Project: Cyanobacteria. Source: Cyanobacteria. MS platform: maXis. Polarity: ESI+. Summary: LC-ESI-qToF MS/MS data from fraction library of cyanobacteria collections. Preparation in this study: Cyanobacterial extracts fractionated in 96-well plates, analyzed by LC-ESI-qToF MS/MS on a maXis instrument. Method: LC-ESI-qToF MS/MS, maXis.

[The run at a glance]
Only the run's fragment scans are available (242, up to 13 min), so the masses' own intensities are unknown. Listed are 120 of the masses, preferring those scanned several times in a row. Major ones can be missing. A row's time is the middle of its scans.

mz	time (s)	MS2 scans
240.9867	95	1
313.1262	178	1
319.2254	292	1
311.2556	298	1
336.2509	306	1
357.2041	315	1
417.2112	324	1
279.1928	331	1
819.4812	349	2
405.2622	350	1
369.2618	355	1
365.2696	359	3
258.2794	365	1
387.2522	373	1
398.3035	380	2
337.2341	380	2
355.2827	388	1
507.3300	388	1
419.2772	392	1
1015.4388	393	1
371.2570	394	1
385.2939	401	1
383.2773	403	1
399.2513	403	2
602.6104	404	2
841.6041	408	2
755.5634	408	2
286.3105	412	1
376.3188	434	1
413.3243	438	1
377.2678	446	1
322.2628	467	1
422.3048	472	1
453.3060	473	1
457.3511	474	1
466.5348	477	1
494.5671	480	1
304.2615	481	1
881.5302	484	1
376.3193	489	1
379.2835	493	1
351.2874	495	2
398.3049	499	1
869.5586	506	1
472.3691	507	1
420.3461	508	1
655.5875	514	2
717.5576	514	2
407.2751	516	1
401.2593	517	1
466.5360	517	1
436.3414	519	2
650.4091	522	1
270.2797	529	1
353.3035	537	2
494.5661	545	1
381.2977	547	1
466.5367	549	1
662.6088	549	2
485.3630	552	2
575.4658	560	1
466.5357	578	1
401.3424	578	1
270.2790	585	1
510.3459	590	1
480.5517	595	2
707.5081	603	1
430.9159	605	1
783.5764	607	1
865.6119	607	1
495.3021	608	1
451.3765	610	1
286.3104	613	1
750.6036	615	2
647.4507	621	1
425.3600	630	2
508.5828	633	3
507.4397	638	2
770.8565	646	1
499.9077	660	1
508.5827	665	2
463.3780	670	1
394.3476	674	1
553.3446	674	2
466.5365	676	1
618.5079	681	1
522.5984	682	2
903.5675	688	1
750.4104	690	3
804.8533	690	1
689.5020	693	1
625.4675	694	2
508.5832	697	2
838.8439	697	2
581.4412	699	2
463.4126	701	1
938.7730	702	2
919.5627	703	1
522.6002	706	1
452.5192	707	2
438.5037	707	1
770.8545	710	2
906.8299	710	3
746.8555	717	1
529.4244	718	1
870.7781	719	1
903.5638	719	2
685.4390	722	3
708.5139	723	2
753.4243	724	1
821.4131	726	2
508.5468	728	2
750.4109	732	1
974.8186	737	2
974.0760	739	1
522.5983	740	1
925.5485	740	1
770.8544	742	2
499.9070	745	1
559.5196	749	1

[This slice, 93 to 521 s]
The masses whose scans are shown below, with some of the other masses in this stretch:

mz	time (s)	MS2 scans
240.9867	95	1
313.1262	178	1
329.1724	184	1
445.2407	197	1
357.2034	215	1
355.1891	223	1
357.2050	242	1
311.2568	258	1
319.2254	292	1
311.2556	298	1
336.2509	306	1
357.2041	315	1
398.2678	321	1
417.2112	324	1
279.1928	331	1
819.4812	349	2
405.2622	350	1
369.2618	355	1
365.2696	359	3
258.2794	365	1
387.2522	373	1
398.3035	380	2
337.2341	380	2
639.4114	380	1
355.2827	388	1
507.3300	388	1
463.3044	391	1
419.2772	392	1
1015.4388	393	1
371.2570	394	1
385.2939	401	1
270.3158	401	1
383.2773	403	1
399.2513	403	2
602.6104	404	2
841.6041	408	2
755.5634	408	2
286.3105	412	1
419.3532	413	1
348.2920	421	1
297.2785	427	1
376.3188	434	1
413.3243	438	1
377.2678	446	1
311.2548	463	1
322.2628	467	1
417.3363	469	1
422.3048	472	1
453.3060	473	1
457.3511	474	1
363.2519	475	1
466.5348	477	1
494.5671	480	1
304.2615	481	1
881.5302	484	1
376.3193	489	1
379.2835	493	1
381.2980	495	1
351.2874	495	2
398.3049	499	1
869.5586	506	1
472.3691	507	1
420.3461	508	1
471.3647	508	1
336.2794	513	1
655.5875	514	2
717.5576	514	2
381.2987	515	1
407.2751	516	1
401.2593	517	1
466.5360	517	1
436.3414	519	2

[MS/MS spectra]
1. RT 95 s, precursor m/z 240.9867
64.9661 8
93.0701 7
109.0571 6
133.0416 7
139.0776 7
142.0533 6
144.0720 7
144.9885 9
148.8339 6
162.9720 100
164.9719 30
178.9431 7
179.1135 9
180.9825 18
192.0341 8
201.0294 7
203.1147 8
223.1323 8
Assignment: Reads as inorganic or metal-containing ion. This scan alone may not settle the call. Estimated probability 0.73.

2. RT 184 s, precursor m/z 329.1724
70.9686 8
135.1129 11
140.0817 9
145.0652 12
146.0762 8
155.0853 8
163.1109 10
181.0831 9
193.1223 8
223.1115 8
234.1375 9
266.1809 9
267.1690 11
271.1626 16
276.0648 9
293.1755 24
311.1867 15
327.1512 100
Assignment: Best ion formula, uncertain: C18H26NaO4+. Another ion of the same compound would help confirm this. Some main peaks are unassigned, so the spectrum may be mixed.

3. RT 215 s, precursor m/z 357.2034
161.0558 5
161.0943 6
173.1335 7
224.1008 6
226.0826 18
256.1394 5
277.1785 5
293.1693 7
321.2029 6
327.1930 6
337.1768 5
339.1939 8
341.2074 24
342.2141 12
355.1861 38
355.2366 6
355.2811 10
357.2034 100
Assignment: Best ion formula, uncertain: C20H30NaO4+. This scan alone may not settle the call.

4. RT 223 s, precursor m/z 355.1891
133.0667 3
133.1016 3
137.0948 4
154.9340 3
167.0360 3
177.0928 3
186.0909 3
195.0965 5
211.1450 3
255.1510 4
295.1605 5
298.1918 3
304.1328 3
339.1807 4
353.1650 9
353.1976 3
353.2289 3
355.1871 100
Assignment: Best ion formula, uncertain: C20H28NaO4+. This scan alone may not settle the call.

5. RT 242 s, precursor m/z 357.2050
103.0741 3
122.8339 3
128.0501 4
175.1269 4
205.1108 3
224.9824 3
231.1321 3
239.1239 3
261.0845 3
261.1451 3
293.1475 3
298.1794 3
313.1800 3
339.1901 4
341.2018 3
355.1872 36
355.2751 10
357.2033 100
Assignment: Best ion formula, uncertain: C20H30NaO4+. Another ion of the same compound would help confirm this.

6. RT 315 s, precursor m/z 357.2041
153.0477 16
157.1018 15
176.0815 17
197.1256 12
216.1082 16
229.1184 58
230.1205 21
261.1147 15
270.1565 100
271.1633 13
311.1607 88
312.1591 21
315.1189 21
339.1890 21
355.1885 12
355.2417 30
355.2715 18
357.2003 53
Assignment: Best ion formula, uncertain: C20H30NaO4+. This scan alone may not settle the call. Estimated probability 0.72.
Peak formulas, by exact mass:
- 157.1018: C12H13+
- 229.1184: C13H18NaO2+
- 311.1607: C18H24NaO3+ (loss of C2H6O)
- 339.1890: C20H28NaO3+ (loss of H2O)
- 357.2003: C20H30NaO4+ precursor

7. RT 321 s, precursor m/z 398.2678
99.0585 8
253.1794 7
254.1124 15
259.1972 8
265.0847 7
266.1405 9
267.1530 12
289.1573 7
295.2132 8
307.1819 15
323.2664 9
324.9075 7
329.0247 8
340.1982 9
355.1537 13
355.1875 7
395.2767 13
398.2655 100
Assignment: Best ion formula, uncertain: C23H37NNaO3+. Another ion of the same compound would help confirm this.

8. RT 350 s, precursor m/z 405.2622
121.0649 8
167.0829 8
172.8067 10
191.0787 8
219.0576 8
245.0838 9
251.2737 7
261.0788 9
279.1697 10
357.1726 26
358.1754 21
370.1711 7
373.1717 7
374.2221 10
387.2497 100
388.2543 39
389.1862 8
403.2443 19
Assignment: Likely formula C22H38O5 ([M+Na]+, ion C22H38NaO5+). This scan alone may not settle the call. Estimated probability 0.85.
Peak formulas, by exact mass:
- 121.0649: C8H9O+
- 251.2737: C18H35+
- 387.2497: C22H36NaO4+ (loss of H2O)

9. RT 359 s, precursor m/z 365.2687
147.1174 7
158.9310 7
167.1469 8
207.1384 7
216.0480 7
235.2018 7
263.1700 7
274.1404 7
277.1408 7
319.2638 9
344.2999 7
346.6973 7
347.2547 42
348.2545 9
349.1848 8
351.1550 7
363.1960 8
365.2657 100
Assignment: Best ion formula, uncertain: C22H37O4+.

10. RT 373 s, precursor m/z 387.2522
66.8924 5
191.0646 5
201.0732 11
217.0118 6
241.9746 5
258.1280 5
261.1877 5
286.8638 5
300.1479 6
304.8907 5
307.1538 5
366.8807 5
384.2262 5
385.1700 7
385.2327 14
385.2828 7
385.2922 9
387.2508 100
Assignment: Best ion formula, uncertain: C24H35O4+. This scan alone may not settle the call.

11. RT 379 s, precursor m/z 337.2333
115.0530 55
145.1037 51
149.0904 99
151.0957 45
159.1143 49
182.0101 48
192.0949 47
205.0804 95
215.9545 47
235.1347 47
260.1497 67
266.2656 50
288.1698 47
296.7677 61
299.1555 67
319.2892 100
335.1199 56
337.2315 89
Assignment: Best ion formula, uncertain: C18H34NaO4+. This scan alone may not settle the call. Some main peaks are unassigned, so the spectrum may be mixed.

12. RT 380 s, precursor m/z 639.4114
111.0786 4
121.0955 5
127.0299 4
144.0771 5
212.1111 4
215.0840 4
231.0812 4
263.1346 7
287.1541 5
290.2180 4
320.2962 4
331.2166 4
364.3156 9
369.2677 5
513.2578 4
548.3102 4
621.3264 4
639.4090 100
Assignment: Best ion formula, uncertain: C33H60NaO10+. Another ion of the same compound would help confirm this.

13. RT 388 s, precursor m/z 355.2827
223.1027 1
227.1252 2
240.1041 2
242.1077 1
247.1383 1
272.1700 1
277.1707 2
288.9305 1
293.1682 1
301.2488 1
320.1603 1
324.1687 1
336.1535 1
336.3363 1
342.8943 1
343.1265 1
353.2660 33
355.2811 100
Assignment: Best ion formula, uncertain: C21H39O4+. This scan alone may not settle the call.

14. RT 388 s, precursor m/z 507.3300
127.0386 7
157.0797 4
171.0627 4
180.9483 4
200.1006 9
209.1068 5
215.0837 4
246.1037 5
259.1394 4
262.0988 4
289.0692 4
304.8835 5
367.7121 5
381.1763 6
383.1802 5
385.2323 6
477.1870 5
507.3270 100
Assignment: Best ion formula, uncertain: C29H47O7+. This scan alone may not settle the call.

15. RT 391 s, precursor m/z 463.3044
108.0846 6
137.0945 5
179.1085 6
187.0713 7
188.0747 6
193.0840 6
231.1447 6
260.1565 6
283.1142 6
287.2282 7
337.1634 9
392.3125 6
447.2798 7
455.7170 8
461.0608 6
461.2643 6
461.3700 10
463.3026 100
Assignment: Best ion formula, uncertain: C25H44NaO6+. Another ion of the same compound would help confirm this.

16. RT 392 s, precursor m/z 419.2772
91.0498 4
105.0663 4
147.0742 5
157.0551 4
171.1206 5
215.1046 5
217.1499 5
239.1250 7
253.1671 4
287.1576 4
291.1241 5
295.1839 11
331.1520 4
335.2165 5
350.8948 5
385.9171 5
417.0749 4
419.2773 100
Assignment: Best ion formula, uncertain: C23H40NaO5+. Another ion of the same compound would help confirm this.

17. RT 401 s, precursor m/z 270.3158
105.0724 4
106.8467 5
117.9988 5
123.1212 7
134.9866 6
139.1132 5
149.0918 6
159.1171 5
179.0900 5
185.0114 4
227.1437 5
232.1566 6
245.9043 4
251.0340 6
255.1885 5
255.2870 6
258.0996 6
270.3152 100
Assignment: Best ion formula, uncertain: C18H40N+. This scan alone may not settle the call.

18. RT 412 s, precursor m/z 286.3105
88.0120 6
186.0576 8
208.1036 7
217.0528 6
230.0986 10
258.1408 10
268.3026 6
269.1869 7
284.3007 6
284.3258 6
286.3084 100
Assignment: Best ion formula, uncertain: C18H40NO+. This scan alone may not settle the call.

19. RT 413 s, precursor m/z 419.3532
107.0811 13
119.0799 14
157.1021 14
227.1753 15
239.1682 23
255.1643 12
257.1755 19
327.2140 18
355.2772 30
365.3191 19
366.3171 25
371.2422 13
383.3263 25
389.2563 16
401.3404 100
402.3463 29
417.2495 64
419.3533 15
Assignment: Best ion formula, uncertain: C27H47O3+. Some main peaks are unassigned, so the spectrum may be mixed.

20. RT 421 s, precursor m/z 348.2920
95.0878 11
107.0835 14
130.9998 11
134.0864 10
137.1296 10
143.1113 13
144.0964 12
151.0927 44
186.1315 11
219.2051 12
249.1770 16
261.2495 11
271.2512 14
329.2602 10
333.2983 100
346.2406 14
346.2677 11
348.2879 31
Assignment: Best ion formula, uncertain: C22H38NO2+. This scan alone may not settle the call. Some main peaks are unassigned, so the spectrum may be mixed.

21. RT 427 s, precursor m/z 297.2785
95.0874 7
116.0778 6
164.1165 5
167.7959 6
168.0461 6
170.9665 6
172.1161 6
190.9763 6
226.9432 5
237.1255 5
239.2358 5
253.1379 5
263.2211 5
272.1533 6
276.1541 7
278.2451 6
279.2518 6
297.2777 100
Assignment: Best ion formula, uncertain: C19H37O2+. This scan alone may not settle the call.

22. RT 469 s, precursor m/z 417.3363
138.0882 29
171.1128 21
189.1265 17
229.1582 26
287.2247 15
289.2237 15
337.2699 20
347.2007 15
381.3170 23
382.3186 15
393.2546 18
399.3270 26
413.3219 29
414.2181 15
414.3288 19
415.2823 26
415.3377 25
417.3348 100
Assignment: Best ion formula, uncertain: C27H45O3+. Some main peaks are unassigned, so the spectrum may be mixed.

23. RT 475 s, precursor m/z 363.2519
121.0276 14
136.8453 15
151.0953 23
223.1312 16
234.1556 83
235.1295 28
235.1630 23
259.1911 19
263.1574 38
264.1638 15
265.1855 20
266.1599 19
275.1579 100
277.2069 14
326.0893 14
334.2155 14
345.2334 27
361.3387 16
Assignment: Ion formula C20H36NaO4+; adduct and structure open. This scan alone may not settle the call. Some main peaks are unassigned, so the spectrum may be mixed.

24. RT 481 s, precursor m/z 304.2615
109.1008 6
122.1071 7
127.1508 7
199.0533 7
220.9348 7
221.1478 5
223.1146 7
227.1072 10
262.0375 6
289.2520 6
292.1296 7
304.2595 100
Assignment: Ion formula C18H35NNaO+; adduct and structure open. Another ion of the same compound would help confirm this.

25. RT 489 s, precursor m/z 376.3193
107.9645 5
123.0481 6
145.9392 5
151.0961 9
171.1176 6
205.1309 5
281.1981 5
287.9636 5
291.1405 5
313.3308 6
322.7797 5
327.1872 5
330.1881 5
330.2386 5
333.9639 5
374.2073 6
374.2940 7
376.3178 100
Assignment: Best ion formula, uncertain: C24H42NO2+. This scan alone may not settle the call.

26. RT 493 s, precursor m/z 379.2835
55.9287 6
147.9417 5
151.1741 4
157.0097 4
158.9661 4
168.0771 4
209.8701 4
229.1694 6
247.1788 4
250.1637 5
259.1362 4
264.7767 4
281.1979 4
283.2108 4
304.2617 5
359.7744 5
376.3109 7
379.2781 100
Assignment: Ion formula C21H40NaO4+; adduct and structure open. Another ion of the same compound would help confirm this.

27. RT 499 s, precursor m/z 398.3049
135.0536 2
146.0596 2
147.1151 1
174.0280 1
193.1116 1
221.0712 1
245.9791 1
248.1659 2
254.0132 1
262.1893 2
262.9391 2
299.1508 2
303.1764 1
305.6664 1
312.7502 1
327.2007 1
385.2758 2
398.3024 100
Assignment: Best ion formula, uncertain: C24H41NNaO2+. Another ion of the same compound would help confirm this.

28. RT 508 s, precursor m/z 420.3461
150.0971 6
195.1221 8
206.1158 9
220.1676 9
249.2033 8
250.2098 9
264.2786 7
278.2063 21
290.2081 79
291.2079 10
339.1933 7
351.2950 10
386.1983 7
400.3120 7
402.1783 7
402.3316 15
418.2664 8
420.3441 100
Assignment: Best ion formula, uncertain: C26H46NO3+. Estimated probability 0.57.
Peak formulas, by exact mass:
- 206.1158: C12H16NO2+
- 220.1676: C14H22NO+
- 290.2081: C18H28NO2+
- 402.3316: C26H44NO2+ (loss of H2O)
- 420.3441: C26H46NO3+ precursor

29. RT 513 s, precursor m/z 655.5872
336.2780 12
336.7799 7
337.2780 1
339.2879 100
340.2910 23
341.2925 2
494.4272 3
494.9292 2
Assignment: Best ion formula, uncertain: C38H80NaO6+. This scan alone may not settle the call. Estimated probability 0.86.

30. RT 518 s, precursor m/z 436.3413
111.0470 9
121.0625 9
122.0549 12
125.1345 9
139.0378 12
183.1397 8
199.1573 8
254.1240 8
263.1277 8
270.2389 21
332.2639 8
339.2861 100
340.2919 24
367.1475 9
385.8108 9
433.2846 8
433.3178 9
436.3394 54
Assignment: Best ion formula, uncertain: C26H46NO4+. This scan alone may not settle the call. Estimated probability 0.73.
Peak formulas, by exact mass:
- 139.0378: C7H7O3+
- 183.1397: C11H19O2+
- 339.2861: C21H39O3+ (loss of C5H7NO)
- 436.3394: C26H46NO4+ precursor

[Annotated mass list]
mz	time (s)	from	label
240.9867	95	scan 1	probably an inorganic or metal-containing ion
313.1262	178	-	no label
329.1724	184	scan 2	tentatively C18H26NaO4+ (the spectrum may be mixed)
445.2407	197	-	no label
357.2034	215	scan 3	tentatively C20H30NaO4+
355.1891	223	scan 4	tentatively C20H28NaO4+
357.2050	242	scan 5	tentatively C20H30NaO4+
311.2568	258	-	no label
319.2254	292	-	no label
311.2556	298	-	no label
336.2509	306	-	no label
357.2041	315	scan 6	tentatively C20H30NaO4+
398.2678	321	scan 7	tentatively C23H37NNaO3+
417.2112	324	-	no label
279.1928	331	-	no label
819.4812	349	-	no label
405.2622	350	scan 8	probably C22H38O5 [M+Na]+
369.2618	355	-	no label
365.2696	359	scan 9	tentatively C22H37O4+
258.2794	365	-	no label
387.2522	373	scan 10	tentatively C24H35O4+
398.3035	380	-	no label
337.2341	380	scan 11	tentatively C18H34NaO4+ (the spectrum may be mixed)
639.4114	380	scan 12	tentatively C33H60NaO10+
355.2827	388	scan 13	tentatively C21H39O4+
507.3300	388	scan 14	tentatively C29H47O7+
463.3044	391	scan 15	tentatively C25H44NaO6+
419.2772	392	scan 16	tentatively C23H40NaO5+
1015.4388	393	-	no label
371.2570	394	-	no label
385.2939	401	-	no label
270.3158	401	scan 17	tentatively C18H40N+
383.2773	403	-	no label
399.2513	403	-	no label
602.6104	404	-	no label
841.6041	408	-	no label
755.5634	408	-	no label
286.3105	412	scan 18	tentatively C18H40NO+
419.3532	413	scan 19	tentatively C27H47O3+ (the spectrum may be mixed)
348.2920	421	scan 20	tentatively C22H38NO2+ (the spectrum may be mixed)
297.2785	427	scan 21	tentatively C19H37O2+
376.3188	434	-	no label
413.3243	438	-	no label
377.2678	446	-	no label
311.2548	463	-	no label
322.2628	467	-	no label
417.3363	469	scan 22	tentatively C27H45O3+ (the spectrum may be mixed)
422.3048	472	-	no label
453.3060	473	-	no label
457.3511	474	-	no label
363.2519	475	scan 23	probably C20H36NaO4+ (the spectrum may be mixed)
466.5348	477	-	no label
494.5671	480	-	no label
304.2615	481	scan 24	probably C18H35NNaO+
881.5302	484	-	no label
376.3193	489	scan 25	tentatively C24H42NO2+
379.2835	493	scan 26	probably C21H40NaO4+
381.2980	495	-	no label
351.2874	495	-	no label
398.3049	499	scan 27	tentatively C24H41NNaO2+
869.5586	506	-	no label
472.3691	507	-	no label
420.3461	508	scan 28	tentatively C26H46NO3+
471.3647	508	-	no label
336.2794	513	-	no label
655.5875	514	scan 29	tentatively C38H80NaO6+
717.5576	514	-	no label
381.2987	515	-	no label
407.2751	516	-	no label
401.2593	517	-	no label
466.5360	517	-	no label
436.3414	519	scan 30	tentatively C26H46NO4+